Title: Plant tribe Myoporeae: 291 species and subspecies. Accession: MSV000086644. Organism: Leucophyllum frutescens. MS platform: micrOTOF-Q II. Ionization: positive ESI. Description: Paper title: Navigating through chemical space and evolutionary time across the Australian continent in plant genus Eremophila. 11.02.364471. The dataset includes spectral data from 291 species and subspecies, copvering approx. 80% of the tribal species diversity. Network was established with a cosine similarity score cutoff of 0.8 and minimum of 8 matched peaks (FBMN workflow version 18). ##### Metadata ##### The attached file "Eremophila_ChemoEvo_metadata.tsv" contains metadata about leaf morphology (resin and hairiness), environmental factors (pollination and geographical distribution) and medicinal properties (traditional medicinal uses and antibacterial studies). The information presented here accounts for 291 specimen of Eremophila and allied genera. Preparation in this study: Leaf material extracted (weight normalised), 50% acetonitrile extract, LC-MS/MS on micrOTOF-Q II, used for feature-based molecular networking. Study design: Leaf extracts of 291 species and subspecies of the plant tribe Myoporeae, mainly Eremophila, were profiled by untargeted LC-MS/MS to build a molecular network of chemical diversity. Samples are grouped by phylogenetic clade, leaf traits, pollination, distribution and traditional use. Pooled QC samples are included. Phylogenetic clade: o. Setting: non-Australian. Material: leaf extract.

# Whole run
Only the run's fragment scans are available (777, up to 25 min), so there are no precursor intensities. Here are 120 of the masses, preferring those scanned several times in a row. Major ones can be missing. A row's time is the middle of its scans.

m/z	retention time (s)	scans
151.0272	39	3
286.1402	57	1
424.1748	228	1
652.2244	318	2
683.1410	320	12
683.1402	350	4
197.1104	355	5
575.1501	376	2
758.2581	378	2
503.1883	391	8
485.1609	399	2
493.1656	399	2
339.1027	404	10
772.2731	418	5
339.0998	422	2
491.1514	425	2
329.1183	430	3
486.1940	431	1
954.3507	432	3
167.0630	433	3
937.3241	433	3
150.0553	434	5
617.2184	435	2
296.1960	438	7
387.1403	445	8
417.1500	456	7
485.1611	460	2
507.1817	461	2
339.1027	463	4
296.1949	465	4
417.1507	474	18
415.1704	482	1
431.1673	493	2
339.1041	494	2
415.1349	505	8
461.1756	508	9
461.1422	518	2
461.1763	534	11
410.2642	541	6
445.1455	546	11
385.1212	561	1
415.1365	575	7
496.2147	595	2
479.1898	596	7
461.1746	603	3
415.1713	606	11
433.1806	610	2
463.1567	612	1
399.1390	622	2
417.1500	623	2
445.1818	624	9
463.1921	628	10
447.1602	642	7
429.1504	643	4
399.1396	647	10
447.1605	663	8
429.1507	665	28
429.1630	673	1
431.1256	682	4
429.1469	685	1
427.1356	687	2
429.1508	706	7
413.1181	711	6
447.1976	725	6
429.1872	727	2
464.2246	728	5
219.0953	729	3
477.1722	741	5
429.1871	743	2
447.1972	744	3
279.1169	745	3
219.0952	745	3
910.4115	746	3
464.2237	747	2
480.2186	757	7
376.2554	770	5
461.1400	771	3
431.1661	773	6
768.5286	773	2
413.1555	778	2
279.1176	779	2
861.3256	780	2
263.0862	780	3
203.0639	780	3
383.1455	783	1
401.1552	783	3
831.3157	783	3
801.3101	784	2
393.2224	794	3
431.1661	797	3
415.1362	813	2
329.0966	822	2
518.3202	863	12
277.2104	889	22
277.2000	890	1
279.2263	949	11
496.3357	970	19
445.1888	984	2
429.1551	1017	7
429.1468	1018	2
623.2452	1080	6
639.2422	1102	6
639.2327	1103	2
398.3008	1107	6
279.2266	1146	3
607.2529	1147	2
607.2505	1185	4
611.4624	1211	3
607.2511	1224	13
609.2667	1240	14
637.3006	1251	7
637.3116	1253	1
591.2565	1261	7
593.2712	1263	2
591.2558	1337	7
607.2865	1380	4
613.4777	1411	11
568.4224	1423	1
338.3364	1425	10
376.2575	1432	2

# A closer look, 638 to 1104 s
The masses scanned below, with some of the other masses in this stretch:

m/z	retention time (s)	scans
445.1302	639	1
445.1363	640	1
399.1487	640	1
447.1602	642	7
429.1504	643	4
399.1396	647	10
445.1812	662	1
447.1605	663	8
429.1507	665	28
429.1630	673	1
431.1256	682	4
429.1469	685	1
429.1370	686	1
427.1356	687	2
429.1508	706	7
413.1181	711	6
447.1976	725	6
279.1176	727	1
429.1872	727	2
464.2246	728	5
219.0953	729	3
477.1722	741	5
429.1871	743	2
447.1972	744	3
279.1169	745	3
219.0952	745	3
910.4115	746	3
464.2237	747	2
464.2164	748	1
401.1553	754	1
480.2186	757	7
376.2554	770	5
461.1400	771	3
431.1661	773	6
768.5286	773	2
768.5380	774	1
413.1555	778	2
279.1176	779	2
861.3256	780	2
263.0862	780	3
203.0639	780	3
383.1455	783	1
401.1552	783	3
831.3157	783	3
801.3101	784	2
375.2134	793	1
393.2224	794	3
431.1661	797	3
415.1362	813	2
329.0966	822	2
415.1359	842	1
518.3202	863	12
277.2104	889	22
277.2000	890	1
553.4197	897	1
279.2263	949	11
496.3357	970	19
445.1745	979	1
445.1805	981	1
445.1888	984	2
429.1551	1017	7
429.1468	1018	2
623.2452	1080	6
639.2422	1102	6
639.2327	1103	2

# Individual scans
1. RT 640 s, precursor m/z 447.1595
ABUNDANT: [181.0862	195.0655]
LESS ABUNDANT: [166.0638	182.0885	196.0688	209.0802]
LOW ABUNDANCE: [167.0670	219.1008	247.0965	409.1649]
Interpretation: Ion formula probably C23H27O9+. Estimated probability 0.66.
Annotated peaks: m/z 181.0862 C10H13O3+ | m/z 195.0655 C10H11O4+ | m/z 209.0802 C11H13O4+ | m/z 219.1008 C13H15O3+

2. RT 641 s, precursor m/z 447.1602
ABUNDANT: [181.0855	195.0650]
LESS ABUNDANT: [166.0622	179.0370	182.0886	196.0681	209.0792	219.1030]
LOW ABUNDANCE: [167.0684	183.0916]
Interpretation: Ion formula probably C23H27O9+. Estimated probability 0.66.
Annotated peaks: m/z 181.0855 C10H13O3+ | m/z 195.0650 C10H11O4+ | m/z 209.0792 C11H13O4+ | m/z 219.1030 C13H15O3+

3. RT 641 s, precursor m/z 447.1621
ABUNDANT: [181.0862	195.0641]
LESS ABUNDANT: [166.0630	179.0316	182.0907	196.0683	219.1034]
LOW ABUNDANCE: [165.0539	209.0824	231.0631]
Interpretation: Ion formula probably C23H27O9+. Estimated probability 0.66.
Annotated peaks: m/z 179.0316 C9H7O4+ | m/z 181.0862 C10H13O3+ | m/z 195.0641 C10H11O4+ | m/z 209.0824 C11H13O4+ | m/z 219.1034 C13H15O3+

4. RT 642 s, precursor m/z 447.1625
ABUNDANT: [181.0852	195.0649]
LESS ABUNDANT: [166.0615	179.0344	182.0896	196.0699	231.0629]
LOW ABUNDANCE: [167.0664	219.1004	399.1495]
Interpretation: Ion formula probably C23H27O9+. Estimated probability 0.66.
Annotated peaks: m/z 179.0344 C9H7O4+ | m/z 181.0852 C10H13O3+ | m/z 195.0649 C10H11O4+ | m/z 219.1004 C13H15O3+ | m/z 231.0629 C13H11O4+

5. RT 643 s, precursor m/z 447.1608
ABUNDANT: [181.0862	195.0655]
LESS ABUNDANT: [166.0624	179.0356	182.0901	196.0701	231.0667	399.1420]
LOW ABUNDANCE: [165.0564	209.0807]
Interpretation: Ion formula probably C23H27O9+. Estimated probability 0.66.
Annotated peaks: m/z 179.0356 C9H7O4+ | m/z 181.0862 C10H13O3+ | m/z 195.0655 C10H11O4+ | m/z 209.0807 C11H13O4+ | m/z 231.0667 C13H11O4+ | m/z 399.1420 C22H23O7+ (CH4O2 lost)

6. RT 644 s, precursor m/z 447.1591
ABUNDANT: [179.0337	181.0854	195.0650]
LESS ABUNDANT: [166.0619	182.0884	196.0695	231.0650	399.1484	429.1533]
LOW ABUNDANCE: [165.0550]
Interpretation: Ion formula probably C23H27O9+. Estimated probability 0.66.
Annotated peaks: m/z 165.0550 C9H9O3+ | m/z 179.0337 C9H7O4+ | m/z 181.0854 C10H13O3+ | m/z 195.0650 C10H11O4+ | m/z 231.0650 C13H11O4+ | m/z 429.1533 C23H25O8+ (H2O lost)

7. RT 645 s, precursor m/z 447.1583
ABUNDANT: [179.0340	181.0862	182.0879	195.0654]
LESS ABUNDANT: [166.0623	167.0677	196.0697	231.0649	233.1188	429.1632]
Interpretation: Ion formula probably C23H27O9+. Estimated probability 0.66.
Annotated peaks: m/z 179.0340 C9H7O4+ | m/z 181.0862 C10H13O3+ | m/z 195.0654 C10H11O4+ | m/z 231.0649 C13H11O4+ | m/z 233.1188 C14H17O3+

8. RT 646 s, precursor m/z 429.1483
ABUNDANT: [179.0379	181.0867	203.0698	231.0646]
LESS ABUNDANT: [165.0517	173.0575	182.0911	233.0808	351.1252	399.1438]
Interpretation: The ion is C23H25O8+. This scan alone may not settle the call. Estimated probability 0.92.
Annotated peaks: m/z 173.0575 C11H9O2+ | m/z 181.0867 C10H13O3+ | m/z 203.0698 C12H11O3+ | m/z 231.0646 C13H11O4+ | m/z 233.0808 C13H13O4+ | m/z 351.1252 C21H19O5+ (C2H6O3 lost) | m/z 399.1438 C22H23O7+ (CH2O lost)

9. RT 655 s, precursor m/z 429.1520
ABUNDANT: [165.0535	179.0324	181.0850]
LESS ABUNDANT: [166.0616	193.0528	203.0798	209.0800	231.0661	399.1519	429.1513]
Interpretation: Ion formula probably C23H25O8+. Estimated probability 0.80.
Annotated peaks: m/z 165.0535 C9H9O3+ | m/z 179.0324 C9H7O4+ | m/z 181.0850 C10H13O3+ | m/z 209.0800 C11H13O4+ | m/z 231.0661 C13H11O4+ | m/z 429.1513 C23H25O8+ (precursor)

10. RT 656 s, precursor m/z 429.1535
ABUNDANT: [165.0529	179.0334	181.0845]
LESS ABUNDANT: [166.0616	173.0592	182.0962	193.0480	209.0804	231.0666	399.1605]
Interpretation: Ion formula probably C23H25O8+. Estimated probability 0.80.
Annotated peaks: m/z 165.0529 C9H9O3+ | m/z 173.0592 C11H9O2+ | m/z 179.0334 C9H7O4+ | m/z 181.0845 C10H13O3+ | m/z 193.0480 C10H9O4+ | m/z 209.0804 C11H13O4+ | m/z 231.0666 C13H11O4+

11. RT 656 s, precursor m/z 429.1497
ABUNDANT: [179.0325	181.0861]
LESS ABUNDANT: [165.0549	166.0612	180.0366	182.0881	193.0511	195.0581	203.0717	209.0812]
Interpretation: Ion formula probably C23H25O8+. Estimated probability 0.80.
Annotated peaks: m/z 165.0549 C9H9O3+ | m/z 179.0325 C9H7O4+ | m/z 181.0861 C10H13O3+ | m/z 193.0511 C10H9O4+ | m/z 203.0717 C12H11O3+ | m/z 209.0812 C11H13O4+

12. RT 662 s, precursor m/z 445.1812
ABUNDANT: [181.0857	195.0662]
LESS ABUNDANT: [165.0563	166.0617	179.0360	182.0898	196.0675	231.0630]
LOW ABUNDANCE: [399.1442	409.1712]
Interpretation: The ion is C24H29O8+. Estimated probability 0.95.
Annotated peaks: m/z 165.0563 C9H9O3+ | m/z 181.0857 C10H13O3+ | m/z 195.0662 C10H11O4+ | m/z 231.0630 C13H11O4+ | m/z 399.1442 C22H23O7+ (C2H6O lost)

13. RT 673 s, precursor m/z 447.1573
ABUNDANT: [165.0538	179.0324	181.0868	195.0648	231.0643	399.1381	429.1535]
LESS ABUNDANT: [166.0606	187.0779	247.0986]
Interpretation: Ion formula probably C23H27O9+. Estimated probability 0.66.
Annotated peaks: m/z 165.0538 C9H9O3+ | m/z 179.0324 C9H7O4+ | m/z 181.0868 C10H13O3+ | m/z 195.0648 C10H11O4+ | m/z 231.0643 C13H11O4+ | m/z 247.0986 C14H15O4+ | m/z 429.1535 C23H25O8+ (H2O lost)

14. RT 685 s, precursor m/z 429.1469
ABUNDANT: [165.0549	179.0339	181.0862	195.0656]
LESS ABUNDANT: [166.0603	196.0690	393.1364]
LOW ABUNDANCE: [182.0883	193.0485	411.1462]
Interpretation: Ion formula probably C23H25O8+. Estimated probability 0.74.
Annotated peaks: m/z 165.0549 C9H9O3+ | m/z 179.0339 C9H7O4+ | m/z 181.0862 C10H13O3+ | m/z 195.0656 C10H11O4+ | m/z 393.1364 C23H21O6+ (2 H2O lost)

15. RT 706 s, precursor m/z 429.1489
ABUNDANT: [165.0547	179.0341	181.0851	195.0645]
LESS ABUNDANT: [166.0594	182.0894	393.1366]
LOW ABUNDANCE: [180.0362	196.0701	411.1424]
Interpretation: Ion formula probably C23H25O8+. Estimated probability 0.74.
Annotated peaks: m/z 165.0547 C9H9O3+ | m/z 179.0341 C9H7O4+ | m/z 181.0851 C10H13O3+ | m/z 195.0645 C10H11O4+ | m/z 393.1366 C23H21O6+ (2 H2O lost)

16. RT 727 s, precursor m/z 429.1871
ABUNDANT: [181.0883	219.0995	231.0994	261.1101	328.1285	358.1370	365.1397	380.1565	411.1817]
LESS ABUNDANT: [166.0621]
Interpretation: The ion is C24H29O7+. This scan alone may not settle the call. Estimated probability 0.98.
Annotated peaks: m/z 219.0995 C13H15O3+ | m/z 231.0994 C14H15O3+ | m/z 261.1101 C15H17O4+ | m/z 365.1397 C22H21O5+ | m/z 411.1817 C24H27O6+ (H2O lost)

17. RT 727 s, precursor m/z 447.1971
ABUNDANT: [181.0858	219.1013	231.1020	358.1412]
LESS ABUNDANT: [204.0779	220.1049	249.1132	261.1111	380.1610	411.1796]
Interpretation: C24H30O8, seen as [M+H]+; assigned to epiyangambin, COc1cc(C2OCC3C(c4cc(OC)c(OC)c(OC)c4)OCC23)cc(OC)c1OC. This scan alone may not settle the call. Estimated probability 0.91.
Annotated peaks: m/z 181.0858 C10H13O3+ | m/z 219.1013 C13H15O3+ | m/z 231.1020 C14H15O3+ | m/z 249.1132 C14H17O4+ | m/z 261.1111 C15H17O4+ | m/z 411.1796 C24H27O6+ (2 H2O lost)
Structure candidates for C24H30O8 [M+H]+, most likely first: epiyangambin, COc1cc(C2OCC3C(c4cc(OC)c(OC)c(OC)c4)OCC23)cc(OC)c1OC, p=0.91 | none of these, p=0.09

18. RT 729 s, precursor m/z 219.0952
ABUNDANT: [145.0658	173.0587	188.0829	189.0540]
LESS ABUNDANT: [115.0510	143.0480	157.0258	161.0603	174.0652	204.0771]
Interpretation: Likely calcium adduct ion: CaC11H17NO+. Estimated probability 0.61.

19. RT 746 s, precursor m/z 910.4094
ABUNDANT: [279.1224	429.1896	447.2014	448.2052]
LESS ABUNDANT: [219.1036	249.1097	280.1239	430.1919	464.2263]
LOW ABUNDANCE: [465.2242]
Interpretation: [2M+NH4]+ of C24H30O8, probably epiyangambin, COc1cc(C2OCC3C(c4cc(OC)c(OC)c(OC)c4)OCC23)cc(OC)c1OC. This ion alone may not settle the call. Estimated probability 0.78.
Annotated peaks: m/z 249.1097 C14H17O4+ | m/z 279.1224 C15H19O5+ | m/z 447.2014 C24H31O8+

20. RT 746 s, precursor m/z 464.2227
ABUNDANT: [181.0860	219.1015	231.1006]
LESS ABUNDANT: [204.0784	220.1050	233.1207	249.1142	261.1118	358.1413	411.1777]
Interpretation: The ion is C24H34NO8+. Estimated probability 1.00.
Annotated peaks: m/z 181.0860 C10H13O3+ | m/z 219.1015 C13H15O3+ | m/z 231.1006 C14H15O3+ | m/z 261.1118 C15H17O4+ | m/z 411.1777 C24H27O6+ (2 H2O + NH3 lost)

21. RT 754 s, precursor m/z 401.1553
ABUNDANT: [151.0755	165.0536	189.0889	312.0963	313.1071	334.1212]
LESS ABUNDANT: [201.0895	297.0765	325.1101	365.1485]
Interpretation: [M+H]+ of C22H24O7; probably COc1ccc(C2OCC3C(c4cc(OC)c5c(c4)OCO5)OCC23)cc1OC or a near isomer. Estimated probability 0.78. Class: Furanoid lignans.
Annotated peaks: m/z 151.0755 C9H11O2+ | m/z 165.0536 C9H9O3+ | m/z 189.0889 C12H13O2+ | m/z 201.0895 C13H13O2+ | m/z 297.0765 C17H13O5+ | m/z 313.1071 C18H17O5+ (C4H8O2 lost) | m/z 325.1101 C19H17O5+ (C3H8O2 lost)
Structure candidates for C22H24O7 [M+H]+, most likely first: COc1ccc(C2OCC3C(c4cc(OC)c5c(c4)OCO5)OCC23)cc1OC, p=0.17 | none of these, p=0.83

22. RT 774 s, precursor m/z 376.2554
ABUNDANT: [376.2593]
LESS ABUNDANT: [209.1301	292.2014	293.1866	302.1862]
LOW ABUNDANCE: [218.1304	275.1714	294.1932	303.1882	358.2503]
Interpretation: [M+H]+ of C21H33N3O3, probably CC(C)(C)C(=O)Nc1cc(NC(=O)C(C)(C)C)cc(NC(=O)C(C)(C)C)c1. Estimated probability 0.75.
Annotated peaks: m/z 209.1301 C11H17N2O2+ | m/z 292.2014 C16H26N3O2+ (C5H8O lost) | m/z 302.1862 C17H24N3O2+ (C4H10O lost) | m/z 358.2503 C21H32N3O2+ (H2O lost) | m/z 376.2593 C21H34N3O3+ (precursor)
Structure candidates for C21H33N3O3 [M+H]+, most likely first: CC(C)(C)C(=O)Nc1cc(NC(=O)C(C)(C)C)cc(NC(=O)C(C)(C)C)c1, p=0.75 | none of these, p=0.25

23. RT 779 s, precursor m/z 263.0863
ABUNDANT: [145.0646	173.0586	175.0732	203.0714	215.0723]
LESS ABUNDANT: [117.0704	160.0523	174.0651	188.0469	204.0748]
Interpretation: Likely metal adduct ion. Estimated probability 0.55.

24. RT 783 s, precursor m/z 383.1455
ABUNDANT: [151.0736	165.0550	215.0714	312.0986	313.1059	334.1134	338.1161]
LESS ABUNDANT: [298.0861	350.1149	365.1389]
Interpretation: Ion formula probably C22H23O6+. Estimated probability 0.76.
Annotated peaks: m/z 151.0736 C9H11O2+ | m/z 165.0550 C9H9O3+ | m/z 215.0714 C13H11O3+ | m/z 313.1059 C18H17O5+ (C4H6O lost) | m/z 365.1389 C22H21O5+ (H2O lost)
Structure candidates for C22H24O7 [M+H-H2O]+, most likely first: COc1ccc(C2OCC3C(c4cc(OC)c5c(c4)OCO5)OCC23)cc1OC, p=0.20 | none of these, p=0.80

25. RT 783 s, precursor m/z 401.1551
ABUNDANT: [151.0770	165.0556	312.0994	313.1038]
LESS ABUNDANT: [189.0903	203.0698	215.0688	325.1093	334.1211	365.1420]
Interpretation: [M+H]+ of C22H24O7; probably COc1ccc(C2OCC3C(c4cc(OC)c5c(c4)OCO5)OCC23)cc1OC or a near isomer. Estimated probability 0.81.
Annotated peaks: m/z 151.0770 C9H11O2+ | m/z 165.0556 C9H9O3+ | m/z 189.0903 C12H13O2+ | m/z 203.0698 C12H11O3+ | m/z 215.0688 C13H11O3+ | m/z 325.1093 C19H17O5+ (C3H8O2 lost) | m/z 365.1420 C22H21O5+ (2 H2O lost)
Structure candidates for C22H24O7 [M+H]+, most likely first: COc1ccc(C2OCC3C(c4cc(OC)c5c(c4)OCO5)OCC23)cc1OC, p=0.26 | none of these, p=0.74

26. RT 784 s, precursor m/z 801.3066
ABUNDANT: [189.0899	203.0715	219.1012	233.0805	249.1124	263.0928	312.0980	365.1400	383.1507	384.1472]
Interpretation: [2M+H]+ of C22H24O7; a weak lead is COc1ccc(C2OCC3C(c4cc(OC)c5c(c4)OCO5)OCC23)cc1OC or something close to it. This ion alone may not settle the call. Estimated probability 0.63.
Annotated peaks: m/z 189.0899 C12H13O2+ | m/z 203.0715 C12H11O3+ | m/z 219.1012 C13H15O3+ | m/z 233.0805 C13H13O4+ | m/z 249.1124 C14H17O4+ | m/z 263.0928 C14H15O5+

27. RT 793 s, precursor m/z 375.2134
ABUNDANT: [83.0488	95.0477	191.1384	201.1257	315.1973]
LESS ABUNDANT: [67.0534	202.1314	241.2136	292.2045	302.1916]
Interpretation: Ion formula probably C22H31O5+. Estimated probability 0.88.
Annotated peaks: m/z 67.0534 C5H7+ | m/z 83.0488 C5H7O+ | m/z 95.0477 C6H7O+ | m/z 201.1257 C14H17O+ | m/z 315.1973 C20H27O3+ (C2H4O2 lost)
Structure candidates for C22H34O7 [M+H-2H2O]+, most likely first: Forskolin, C=CC1(C)CC(=O)C2(O)C(C)(O1)C(OC(C)=O)C(O)C1C(C)(C)CCC(O)C12C, p=0.26 | Isoforskolin, C=CC1(C)CC(=O)C2(O)C(C)(O1)C(O)C(OC(C)=O)C1C(C)(C)CCC(O)C12C, p=0.07 | C=CC1(C)CC(=O)C2(O)C3(C)CCC(O)C(C)(C)C3C(O)C(OC(C)=O)C2(C)O1 (in silico), p=0.04 | C=CC1(C)CC(=O)C2(O)C(C)(O1)C(O)C(O)C1C(C)(C)CCC(OC(C)=O)C12C (in silico), p=0.03 | none of these, p=0.60

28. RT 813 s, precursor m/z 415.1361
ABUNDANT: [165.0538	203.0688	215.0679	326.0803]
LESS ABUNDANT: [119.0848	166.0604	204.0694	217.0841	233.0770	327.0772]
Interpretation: [M+H]+ of C22H22O8; best candidate, uncertain: Epiexcelsin, COc1cc(C2OCC3C(c4cc(OC)c5c(c4)OCO5)OCC23)cc2c1OCO2. Estimated probability 0.50.
Annotated peaks: m/z 119.0848 C9H11+ | m/z 165.0538 C9H9O3+ | m/z 203.0688 C12H11O3+ | m/z 215.0679 C13H11O3+ | m/z 217.0841 C13H13O3+
Structure candidates for C22H22O8 [M+H]+, most likely first: Epiexcelsin, COc1cc(C2OCC3C(c4cc(OC)c5c(c4)OCO5)OCC23)cc2c1OCO2, p=0.50 | none of these, p=0.50

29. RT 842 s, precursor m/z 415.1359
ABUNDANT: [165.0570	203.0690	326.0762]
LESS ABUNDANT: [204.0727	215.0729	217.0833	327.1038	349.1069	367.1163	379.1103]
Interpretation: Ion formula probably C22H23O8+. Estimated probability 0.57.
Annotated peaks: m/z 203.0690 C12H11O3+ | m/z 217.0833 C13H13O3+ | m/z 349.1069 C21H17O5+ | m/z 367.1163 C21H19O6+ (CH4O2 lost)
Structure candidates for C22H22O8 [M+H]+, most likely first: Epiexcelsin, COc1cc(C2OCC3C(c4cc(OC)c5c(c4)OCO5)OCC23)cc2c1OCO2, p=0.36 | 2',2' '-dimethoxysesamin, COc1c(C2OCC3C(c4ccc5c(c4OC)OCO5)OCC23)ccc2c1OCO2, p=0.06 | none of these, p=0.58

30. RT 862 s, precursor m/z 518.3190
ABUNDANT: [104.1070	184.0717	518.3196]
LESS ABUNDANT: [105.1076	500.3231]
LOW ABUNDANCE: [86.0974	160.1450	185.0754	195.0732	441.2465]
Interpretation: Likely formula C26H48NO7P ([M+H]+, ion C26H49NO7P+). Estimated probability 0.88.
Annotated peaks: m/z 86.0974 C5H12N+ | m/z 104.1070 C5H14NO+ | m/z 184.0717 C5H15NO4P+ | m/z 518.3196 C26H49NO7P+ (precursor)

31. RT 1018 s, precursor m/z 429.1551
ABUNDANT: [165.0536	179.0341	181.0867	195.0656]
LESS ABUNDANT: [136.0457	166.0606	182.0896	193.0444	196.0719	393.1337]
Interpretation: Ion formula probably C23H25O8+. Estimated probability 0.74.
Annotated peaks: m/z 165.0536 C9H9O3+ | m/z 179.0341 C9H7O4+ | m/z 181.0867 C10H13O3+ | m/z 195.0656 C10H11O4+ | m/z 393.1337 C23H21O6+ (2 H2O lost)

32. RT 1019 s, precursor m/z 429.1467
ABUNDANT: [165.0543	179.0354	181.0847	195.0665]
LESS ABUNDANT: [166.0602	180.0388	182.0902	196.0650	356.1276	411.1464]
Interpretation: Ion formula probably C23H25O8+. Estimated probability 0.74.
Annotated peaks: m/z 165.0543 C9H9O3+ | m/z 179.0354 C9H7O4+ | m/z 181.0847 C10H13O3+ | m/z 195.0665 C10H11O4+ | m/z 411.1464 C23H23O7+ (H2O lost)

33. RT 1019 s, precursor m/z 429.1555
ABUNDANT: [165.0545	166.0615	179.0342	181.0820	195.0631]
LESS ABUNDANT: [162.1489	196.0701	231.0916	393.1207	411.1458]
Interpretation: Ion formula probably C23H25O8+. Estimated probability 0.74.
Annotated peaks: m/z 165.0545 C9H9O3+ | m/z 179.0342 C9H7O4+ | m/z 195.0631 C10H11O4+ | m/z 411.1458 C23H23O7+ (H2O lost)

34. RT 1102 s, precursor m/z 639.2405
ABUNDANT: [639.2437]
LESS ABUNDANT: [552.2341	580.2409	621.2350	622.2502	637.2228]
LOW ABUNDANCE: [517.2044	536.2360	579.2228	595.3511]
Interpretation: Ion formula probably C35H35N4O8+. This spectrum alone may not be enough to confirm it. Estimated probability 0.57.
Annotated peaks: m/z 579.2228 C33H31N4O6+ (C2H4O2 lost) | m/z 580.2409 C34H34N3O6+ (CHNO2 lost) | m/z 621.2350 C35H33N4O7+ (H2O lost) | m/z 639.2437 C35H35N4O8+ (precursor)

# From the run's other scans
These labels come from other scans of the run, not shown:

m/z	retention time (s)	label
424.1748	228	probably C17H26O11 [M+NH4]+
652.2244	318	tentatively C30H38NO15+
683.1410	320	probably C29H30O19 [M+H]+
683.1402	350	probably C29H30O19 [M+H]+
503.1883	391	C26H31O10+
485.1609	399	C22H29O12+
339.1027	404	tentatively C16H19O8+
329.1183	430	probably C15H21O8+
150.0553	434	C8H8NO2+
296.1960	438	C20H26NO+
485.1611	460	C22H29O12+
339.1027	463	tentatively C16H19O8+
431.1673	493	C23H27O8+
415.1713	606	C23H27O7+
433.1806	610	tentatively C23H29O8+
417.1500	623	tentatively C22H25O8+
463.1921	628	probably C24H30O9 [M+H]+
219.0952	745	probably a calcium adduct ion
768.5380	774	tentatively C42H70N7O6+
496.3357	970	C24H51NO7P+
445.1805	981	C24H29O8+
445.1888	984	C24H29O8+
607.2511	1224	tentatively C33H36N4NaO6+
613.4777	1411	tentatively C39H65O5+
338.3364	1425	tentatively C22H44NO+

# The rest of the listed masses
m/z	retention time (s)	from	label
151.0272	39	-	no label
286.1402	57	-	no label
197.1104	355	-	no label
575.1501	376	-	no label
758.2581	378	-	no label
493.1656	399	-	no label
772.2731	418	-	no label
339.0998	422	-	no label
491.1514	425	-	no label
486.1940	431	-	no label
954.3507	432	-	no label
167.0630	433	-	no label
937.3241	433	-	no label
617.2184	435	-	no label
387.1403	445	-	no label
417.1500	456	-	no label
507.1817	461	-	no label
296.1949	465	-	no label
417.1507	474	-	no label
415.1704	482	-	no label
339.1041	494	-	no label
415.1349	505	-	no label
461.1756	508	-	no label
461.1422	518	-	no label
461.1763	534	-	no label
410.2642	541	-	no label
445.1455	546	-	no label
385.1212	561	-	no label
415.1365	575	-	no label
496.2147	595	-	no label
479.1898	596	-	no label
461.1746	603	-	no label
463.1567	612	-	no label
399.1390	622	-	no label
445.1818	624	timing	probably [M+H-H2O]+ of the molecule that gives 463.1921 (C24H30O9)
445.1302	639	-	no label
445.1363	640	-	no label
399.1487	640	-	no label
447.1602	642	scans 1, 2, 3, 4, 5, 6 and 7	tentatively C23H27O9+
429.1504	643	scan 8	probably C23H25O8+
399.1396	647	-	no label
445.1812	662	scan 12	C24H29O8+
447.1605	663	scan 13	tentatively C23H27O9+
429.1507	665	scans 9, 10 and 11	tentatively C23H25O8+
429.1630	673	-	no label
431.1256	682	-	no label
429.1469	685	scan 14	tentatively C23H25O8+
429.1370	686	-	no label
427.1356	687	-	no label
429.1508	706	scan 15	tentatively C23H25O8+
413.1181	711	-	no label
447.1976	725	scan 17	likely epiyangambin, C24H30O8 [M+H]+
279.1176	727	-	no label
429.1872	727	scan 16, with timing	probably [M+H-H2O]+ of the molecule that gives 447.1976 (likely epiyangambin)
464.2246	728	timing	probably [M+NH4]+ of the molecule that gives 447.1976 (likely epiyangambin)
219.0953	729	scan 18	probably a calcium adduct ion
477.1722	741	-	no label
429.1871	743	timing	probably [M+H-H2O]+ of the molecule that gives 910.4115 (likely epiyangambin)
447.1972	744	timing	probably [M+H]+ of the molecule that gives 910.4115 (likely epiyangambin)
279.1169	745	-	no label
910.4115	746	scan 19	likely epiyangambin, C24H30O8 [2M+NH4]+
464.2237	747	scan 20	C24H34NO8+
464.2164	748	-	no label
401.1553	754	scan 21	likely COc1ccc(C2OCC3C(c4cc(OC)c5c(c4)OCO5)OCC23)cc1OC or an isomer, C22H24O7 [M+H]+
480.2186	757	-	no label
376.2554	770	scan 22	likely CC(C)(C)C(=O)Nc1cc(NC(=O)C(C)(C)C)cc(NC(=O)C(C)(C)C)c1, C21H33N3O3 [M+H]+, usually a lab contaminant
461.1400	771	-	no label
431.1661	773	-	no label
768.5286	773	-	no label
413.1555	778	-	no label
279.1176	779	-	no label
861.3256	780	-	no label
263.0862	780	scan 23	probably a metal adduct ion
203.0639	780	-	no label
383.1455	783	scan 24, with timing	probably [M+H-H2O]+ of the molecule that gives 401.1552 (C22H24O7)
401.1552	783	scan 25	likely COc1ccc(C2OCC3C(c4cc(OC)c5c(c4)OCO5)OCC23)cc1OC or an isomer, C22H24O7 [M+H]+
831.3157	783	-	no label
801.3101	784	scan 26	tentatively COc1ccc(C2OCC3C(c4cc(OC)c5c(c4)OCO5)OCC23)cc1OC or an isomer, C22H24O7 [2M+H]+
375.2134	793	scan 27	tentatively C22H31O5+
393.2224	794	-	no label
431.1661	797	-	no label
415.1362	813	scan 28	tentatively Epiexcelsin, C22H22O8 [M+H]+
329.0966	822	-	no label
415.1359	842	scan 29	tentatively C22H23O8+
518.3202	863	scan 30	probably C26H48NO7P [M+H]+
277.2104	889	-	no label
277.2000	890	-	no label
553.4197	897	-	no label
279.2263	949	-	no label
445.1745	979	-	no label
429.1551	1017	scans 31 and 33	tentatively C23H25O8+
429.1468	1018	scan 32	tentatively C23H25O8+
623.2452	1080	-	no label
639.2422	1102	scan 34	tentatively C35H35N4O8+
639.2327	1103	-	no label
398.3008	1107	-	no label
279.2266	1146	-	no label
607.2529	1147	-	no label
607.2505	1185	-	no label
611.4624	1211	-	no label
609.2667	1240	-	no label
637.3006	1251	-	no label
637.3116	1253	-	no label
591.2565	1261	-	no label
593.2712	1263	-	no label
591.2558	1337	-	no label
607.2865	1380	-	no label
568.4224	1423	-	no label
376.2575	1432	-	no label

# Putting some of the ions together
- At 628 s, 2 masses probably come from one molecule, C24H30O9: 463.1921 [M+H]+ and 445.1818 [M+H-H2O]+.
- At 725 s, 3 masses probably come from one molecule, likely epiyangambin (C24H30O8): 447.1976 [M+H]+, 464.2246 [M+NH4]+ and 429.1872 [M+H-H2O]+.
- At 746 s, 3 masses probably come from one molecule, likely epiyangambin (C24H30O8): 910.4115 [2M+NH4]+, 447.1972 [M+H]+ and 429.1871 [M+H-H2O]+.
- At 783 s, 2 masses probably come from one molecule, likely COc1ccc(C2OCC3C(c4cc(OC)c5c(c4)OCO5)OCC23)cc1OC or an isomer (C22H24O7): 401.1552 [M+H]+ and 383.1455 [M+H-H2O]+.